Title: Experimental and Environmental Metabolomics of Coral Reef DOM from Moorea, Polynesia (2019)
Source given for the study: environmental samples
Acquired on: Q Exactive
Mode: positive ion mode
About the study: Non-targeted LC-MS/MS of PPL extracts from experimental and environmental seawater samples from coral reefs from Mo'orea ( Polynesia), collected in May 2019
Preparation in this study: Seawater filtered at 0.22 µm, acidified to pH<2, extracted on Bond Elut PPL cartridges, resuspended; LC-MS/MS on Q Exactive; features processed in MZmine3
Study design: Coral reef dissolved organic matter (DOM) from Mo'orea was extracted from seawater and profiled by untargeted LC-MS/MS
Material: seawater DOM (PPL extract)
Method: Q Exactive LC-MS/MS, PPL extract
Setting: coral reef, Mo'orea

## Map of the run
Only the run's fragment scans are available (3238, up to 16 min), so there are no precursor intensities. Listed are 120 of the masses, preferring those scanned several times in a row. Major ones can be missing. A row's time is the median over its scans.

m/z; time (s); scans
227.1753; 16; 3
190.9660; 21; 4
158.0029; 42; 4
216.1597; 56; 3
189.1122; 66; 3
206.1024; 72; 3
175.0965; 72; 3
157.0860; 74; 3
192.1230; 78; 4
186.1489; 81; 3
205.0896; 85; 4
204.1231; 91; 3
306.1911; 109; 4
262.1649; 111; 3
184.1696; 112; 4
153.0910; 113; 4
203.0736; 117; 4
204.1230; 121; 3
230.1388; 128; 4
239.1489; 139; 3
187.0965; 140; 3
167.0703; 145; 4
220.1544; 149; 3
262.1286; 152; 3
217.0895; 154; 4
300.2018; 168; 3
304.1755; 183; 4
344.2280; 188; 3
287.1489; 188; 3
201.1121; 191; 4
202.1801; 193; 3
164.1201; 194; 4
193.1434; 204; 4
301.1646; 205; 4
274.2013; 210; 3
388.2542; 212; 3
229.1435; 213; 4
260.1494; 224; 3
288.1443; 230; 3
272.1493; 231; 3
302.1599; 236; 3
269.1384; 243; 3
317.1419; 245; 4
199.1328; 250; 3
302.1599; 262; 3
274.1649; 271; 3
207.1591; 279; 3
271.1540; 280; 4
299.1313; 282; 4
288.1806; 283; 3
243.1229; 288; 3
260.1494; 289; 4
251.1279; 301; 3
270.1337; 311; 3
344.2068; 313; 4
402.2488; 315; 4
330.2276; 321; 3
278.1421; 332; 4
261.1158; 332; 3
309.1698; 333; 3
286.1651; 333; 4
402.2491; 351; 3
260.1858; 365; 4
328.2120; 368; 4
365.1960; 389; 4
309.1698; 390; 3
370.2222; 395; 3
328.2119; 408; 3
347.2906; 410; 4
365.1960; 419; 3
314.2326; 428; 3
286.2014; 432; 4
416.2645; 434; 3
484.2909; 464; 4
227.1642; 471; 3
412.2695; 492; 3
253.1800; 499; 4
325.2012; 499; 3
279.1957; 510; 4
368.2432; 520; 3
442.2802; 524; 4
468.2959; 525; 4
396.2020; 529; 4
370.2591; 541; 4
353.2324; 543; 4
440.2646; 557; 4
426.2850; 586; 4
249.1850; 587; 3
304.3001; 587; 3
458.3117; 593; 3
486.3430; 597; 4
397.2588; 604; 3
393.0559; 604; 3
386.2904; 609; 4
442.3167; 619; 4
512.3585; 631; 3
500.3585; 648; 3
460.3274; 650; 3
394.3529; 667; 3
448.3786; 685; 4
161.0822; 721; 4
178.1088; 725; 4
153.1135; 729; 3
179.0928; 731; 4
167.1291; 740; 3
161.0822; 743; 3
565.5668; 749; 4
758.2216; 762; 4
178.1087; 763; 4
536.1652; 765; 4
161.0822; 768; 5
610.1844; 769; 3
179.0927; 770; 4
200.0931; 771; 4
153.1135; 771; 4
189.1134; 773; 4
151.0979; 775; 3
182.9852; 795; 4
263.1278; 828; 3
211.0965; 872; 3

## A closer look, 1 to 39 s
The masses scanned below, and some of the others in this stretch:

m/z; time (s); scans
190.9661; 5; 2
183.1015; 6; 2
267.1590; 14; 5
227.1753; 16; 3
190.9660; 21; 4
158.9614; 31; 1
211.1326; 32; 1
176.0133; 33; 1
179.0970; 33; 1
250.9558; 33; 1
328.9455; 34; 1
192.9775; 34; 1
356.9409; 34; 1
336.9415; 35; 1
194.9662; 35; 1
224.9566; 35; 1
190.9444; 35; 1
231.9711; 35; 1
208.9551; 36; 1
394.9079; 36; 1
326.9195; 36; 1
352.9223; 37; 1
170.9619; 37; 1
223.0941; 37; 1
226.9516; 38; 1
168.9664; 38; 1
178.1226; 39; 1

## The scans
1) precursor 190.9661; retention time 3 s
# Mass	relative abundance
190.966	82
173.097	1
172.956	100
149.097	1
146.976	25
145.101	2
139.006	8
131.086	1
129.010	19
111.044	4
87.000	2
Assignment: Ion C7H5Cl2O2+, likely [M+H]+ of C7H4Cl2O2; structure open. Class: Benzene and substituted derivatives.
Structure candidates for C7H4Cl2O2 [M+H]+, most likely first:
2,4-Dichlorobenzoic acid, O=C(O)c1ccc(Cl)cc1Cl 0.30
2,6-dichlorobenzoic acid, O=C(O)c1c(Cl)cccc1Cl 0.10
2,5-dichlorobenzoic acid, O=C(O)c1cc(Cl)ccc1Cl 0.09
3,4-dichlorobenzoic acid, O=C(O)c1ccc(Cl)c(Cl)c1 0.05
2,3-dichlorobenzoic acid, O=C(O)c1cccc(Cl)c1Cl 0.05
none of these 0.41
Assigned peaks:
190.966: C7H5Cl2O2+ precursor
172.956: C7H3Cl2O+ loss of H2O
146.976: C6H5Cl2+ loss of CO2

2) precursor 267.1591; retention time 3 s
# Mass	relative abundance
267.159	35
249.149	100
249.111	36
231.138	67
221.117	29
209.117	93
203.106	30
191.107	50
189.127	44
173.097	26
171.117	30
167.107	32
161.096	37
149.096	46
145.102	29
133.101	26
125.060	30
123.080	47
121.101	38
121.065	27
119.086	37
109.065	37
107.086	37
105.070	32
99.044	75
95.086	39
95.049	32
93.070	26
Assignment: Ion formula C15H23O4+; adduct and structure open.
Assigned peaks:
267.159: C15H23O4+ precursor
249.149: C15H21O3+ loss of H2O
231.138: C15H19O2+ loss of 2 H2O
221.117: C13H17O3+ loss of C2H6O
209.117: C12H17O3+ loss of C3H6O
203.106: C13H15O2+
191.107: C12H15O2+ loss of C3H8O2
189.127: C13H17O+ loss of C2H6O3
173.097: C12H13O+
171.117: C13H15+
161.096: C11H13O+ loss of C4H10O3
119.086: C9H11+ loss of C6H12O4
109.065: C7H9O+ loss of C8H14O3
107.086: C8H11+ loss of C7H12O4
105.070: C8H9+ loss of C7H14O4
99.044: C5H7O2+ loss of C10H16O2
95.086: C7H11+ loss of C8H12O4
95.049: C6H7O+ loss of C9H16O3
93.070: C7H9+ loss of C8H14O4

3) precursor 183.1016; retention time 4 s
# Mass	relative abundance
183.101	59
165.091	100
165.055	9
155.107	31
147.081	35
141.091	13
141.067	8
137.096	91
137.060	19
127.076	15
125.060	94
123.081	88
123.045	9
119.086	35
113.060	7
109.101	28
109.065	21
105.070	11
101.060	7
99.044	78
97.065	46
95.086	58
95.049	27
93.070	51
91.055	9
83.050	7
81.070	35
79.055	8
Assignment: Ion formula C10H15O3+; adduct and structure open.
Assigned peaks:
183.101: C10H15O3+ precursor
155.107: C9H15O2+ loss of CO
147.081: C10H11O+ loss of 2 H2O
141.091: C8H13O2+ loss of C2H2O
137.060: C8H9O2+ loss of C2H6O
123.045: C7H7O2+ loss of C3H8O
119.086: C9H11+ loss of CH2O2 + H2O
113.060: C6H9O2+ loss of C4H6O
109.101: C8H13+ loss of C2H2O3
109.065: C7H9O+ loss of C3H6O2
105.070: C8H9+ loss of C2H6O3
101.060: C5H9O2+ loss of C5H6O
99.044: C5H7O2+ loss of C5H8O
97.065: C6H9O+ loss of C4H6O2
95.086: C7H11+ loss of C3H4O3
95.049: C6H7O+ loss of C4H8O2
93.070: C7H9+ loss of C3H6O3
91.055: C7H7+ loss of C3H8O3
83.050: C5H7O+ loss of C5H8O2
81.070: C6H9+ loss of C4H6O3
79.055: C6H7+ loss of C4H8O3

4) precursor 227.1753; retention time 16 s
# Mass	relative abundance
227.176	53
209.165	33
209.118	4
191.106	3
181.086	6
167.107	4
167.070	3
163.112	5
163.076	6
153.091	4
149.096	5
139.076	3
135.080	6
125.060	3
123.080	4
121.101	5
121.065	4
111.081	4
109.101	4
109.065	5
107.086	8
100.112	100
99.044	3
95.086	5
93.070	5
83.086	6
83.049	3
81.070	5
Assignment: Ion formula probably C12H23N2O2+.
Assigned peaks:
227.176: C12H23N2O2+ precursor
209.165: C12H21N2O+ loss of H2O
163.112: C11H15O+
109.065: C7H9O+ loss of C5H14N2O
107.086: C8H11+ loss of C4H12N2O2
100.112: C6H14N+ loss of C6H9NO2
95.086: C7H11+ loss of C5H12N2O2
93.070: C7H9+ loss of C5H14N2O2
83.086: C6H11+ loss of C6H12N2O2
81.070: C6H9+ loss of C6H14N2O2

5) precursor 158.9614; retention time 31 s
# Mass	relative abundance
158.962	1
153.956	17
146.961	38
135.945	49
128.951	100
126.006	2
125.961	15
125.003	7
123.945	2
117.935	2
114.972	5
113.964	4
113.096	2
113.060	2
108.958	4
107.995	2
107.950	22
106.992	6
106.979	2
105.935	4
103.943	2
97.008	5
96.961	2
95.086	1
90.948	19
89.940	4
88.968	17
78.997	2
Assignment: Reads as salt cluster ion.

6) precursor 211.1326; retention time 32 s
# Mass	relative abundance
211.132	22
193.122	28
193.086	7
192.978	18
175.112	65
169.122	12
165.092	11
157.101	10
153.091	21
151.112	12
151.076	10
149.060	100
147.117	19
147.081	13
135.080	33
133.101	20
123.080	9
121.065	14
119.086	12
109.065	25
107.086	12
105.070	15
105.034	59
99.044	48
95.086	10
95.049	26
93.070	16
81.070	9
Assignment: Ion formula C12H19O3+; adduct and structure open.
Assigned peaks:
211.132: C12H19O3+ precursor
193.122: C12H17O2+ loss of H2O
175.112: C12H15O+ loss of 2 H2O
169.122: C10H17O2+ loss of C2H2O
157.101: C12H13+ loss of 3 H2O
151.076: C9H11O2+ loss of C3H8O
149.060: C9H9O2+
147.081: C10H11O+
119.086: C9H11+ loss of C3H8O3
109.065: C7H9O+ loss of C5H10O2
107.086: C8H11+ loss of C4H8O3
105.070: C8H9+ loss of C4H10O3
105.034: C7H5O+
99.044: C5H7O2+ loss of C7H12O
95.086: C7H11+ loss of C5H8O3
95.049: C6H7O+ loss of C6H12O2
93.070: C7H9+ loss of C5H10O3
81.070: C6H9+ loss of C6H10O3

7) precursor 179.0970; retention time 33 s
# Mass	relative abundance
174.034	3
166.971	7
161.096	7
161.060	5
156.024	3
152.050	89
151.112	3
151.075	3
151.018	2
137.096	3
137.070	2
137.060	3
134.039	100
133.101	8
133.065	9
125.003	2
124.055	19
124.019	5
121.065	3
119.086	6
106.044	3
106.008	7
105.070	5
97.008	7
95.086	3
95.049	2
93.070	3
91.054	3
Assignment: Losses from the precursor: C2H7N to 134.039. No formula scored well. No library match.

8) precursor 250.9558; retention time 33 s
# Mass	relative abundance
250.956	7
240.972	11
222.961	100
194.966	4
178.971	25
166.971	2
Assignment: Reads as inorganic or metal-containing ion.

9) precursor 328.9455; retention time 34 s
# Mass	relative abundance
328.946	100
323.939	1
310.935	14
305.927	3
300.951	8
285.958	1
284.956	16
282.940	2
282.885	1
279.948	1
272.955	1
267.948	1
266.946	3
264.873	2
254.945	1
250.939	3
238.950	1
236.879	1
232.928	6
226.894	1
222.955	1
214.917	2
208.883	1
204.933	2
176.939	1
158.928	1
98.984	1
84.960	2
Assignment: Reads as inorganic or metal-containing ion.

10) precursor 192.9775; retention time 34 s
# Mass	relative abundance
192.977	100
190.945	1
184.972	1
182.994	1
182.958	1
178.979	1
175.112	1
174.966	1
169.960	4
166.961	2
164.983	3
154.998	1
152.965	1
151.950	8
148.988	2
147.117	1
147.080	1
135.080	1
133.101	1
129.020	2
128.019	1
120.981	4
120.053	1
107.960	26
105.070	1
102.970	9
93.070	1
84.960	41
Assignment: Probably not a sample metabolite as such: calcium adduct ion, CaC3H4N3O3Na+.

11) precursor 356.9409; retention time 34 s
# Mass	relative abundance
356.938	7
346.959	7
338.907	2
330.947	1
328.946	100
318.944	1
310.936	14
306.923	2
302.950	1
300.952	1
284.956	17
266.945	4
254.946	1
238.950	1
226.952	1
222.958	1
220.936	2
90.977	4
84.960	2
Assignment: Reads as inorganic or metal-containing ion.

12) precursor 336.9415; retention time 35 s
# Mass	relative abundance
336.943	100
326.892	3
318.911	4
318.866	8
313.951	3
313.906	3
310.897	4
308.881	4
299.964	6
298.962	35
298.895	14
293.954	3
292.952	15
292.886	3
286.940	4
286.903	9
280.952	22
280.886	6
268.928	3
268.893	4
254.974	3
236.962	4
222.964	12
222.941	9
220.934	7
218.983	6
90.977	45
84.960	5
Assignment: Reads as inorganic or metal-containing ion.

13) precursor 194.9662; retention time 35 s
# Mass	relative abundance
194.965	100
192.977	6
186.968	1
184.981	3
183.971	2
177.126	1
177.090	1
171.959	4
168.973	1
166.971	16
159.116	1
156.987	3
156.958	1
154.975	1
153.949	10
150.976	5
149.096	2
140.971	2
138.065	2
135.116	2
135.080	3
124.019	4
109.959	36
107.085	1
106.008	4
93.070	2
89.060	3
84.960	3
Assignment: Reads as inorganic or metal-containing ion.

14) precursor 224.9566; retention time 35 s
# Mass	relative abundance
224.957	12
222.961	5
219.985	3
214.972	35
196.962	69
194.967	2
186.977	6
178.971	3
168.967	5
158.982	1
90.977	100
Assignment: Reads as inorganic or metal-containing ion.

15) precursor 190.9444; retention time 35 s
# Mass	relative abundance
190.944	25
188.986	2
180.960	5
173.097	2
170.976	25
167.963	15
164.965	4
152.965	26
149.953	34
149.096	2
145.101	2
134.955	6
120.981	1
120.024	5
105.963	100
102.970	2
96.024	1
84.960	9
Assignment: Reads as inorganic or metal-containing ion.

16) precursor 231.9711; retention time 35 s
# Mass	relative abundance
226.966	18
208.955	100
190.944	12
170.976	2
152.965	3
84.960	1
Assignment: Reads as inorganic or metal-containing ion.

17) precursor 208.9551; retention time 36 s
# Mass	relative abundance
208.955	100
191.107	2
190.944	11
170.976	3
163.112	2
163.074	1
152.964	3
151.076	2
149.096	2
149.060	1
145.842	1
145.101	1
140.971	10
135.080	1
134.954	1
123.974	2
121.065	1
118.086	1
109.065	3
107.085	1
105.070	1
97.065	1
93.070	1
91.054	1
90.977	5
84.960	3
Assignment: Reads as inorganic or metal-containing ion. This scan alone may not settle the call.

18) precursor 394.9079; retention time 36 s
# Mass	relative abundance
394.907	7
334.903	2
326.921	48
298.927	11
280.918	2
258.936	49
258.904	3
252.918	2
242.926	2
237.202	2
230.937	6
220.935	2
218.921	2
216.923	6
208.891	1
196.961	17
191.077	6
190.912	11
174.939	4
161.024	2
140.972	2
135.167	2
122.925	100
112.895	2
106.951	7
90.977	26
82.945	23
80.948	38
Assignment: Reads as inorganic or metal-containing ion.

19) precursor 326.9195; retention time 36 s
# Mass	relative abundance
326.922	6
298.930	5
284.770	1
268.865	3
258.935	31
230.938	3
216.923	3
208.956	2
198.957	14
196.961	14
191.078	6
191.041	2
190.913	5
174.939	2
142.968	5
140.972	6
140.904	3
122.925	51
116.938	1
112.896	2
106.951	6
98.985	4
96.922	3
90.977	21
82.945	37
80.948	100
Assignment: Reads as inorganic or metal-containing ion.

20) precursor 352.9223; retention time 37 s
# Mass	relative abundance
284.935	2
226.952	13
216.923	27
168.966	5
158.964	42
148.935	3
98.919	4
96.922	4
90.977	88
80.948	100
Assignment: Reads as inorganic or metal-containing ion.

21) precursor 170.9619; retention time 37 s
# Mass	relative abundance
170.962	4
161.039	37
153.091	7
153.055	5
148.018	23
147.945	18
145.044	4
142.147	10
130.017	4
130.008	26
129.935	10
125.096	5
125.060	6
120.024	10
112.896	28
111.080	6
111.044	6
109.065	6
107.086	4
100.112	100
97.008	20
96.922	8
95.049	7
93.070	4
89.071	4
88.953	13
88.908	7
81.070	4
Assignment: No formula scored well. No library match.

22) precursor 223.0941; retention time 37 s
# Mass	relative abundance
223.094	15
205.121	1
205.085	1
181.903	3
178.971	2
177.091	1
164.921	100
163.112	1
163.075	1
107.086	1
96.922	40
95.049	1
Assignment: Ion formula C10H16NaO4+; adduct and structure open. Another ion of the same compound would help confirm this. Some main peaks are unassigned, so the spectrum may be mixed.

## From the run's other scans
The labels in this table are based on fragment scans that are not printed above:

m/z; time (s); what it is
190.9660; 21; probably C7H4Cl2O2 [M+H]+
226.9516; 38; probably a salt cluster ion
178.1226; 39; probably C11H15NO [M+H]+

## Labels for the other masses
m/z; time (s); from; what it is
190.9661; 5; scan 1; probably C7H4Cl2O2 [M+H]+
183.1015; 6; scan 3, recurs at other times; C10H15O3+ (perhaps background, or a peak's tail)
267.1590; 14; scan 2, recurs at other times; C15H23O4+ (perhaps background, or a peak's tail)
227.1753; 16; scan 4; tentatively C12H23N2O2+
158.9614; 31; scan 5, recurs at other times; probably a salt cluster ion (perhaps background, or a peak's tail)
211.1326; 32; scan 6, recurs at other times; C12H19O3+ (perhaps background, or a peak's tail)
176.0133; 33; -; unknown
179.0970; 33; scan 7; unknown
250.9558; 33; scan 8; probably an inorganic or metal-containing ion
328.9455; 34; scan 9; probably an inorganic or metal-containing ion
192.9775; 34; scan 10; probably a calcium adduct ion
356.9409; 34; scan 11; probably an inorganic or metal-containing ion
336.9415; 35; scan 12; probably an inorganic or metal-containing ion
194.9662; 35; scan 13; probably an inorganic or metal-containing ion
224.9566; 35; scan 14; probably an inorganic or metal-containing ion
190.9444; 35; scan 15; probably an inorganic or metal-containing ion
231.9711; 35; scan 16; probably an inorganic or metal-containing ion
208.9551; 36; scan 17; probably an inorganic or metal-containing ion
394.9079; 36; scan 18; probably an inorganic or metal-containing ion
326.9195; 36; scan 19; probably an inorganic or metal-containing ion
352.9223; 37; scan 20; probably an inorganic or metal-containing ion
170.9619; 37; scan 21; unknown
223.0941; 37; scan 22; probably C10H16NaO4+ (the spectrum may be mixed)
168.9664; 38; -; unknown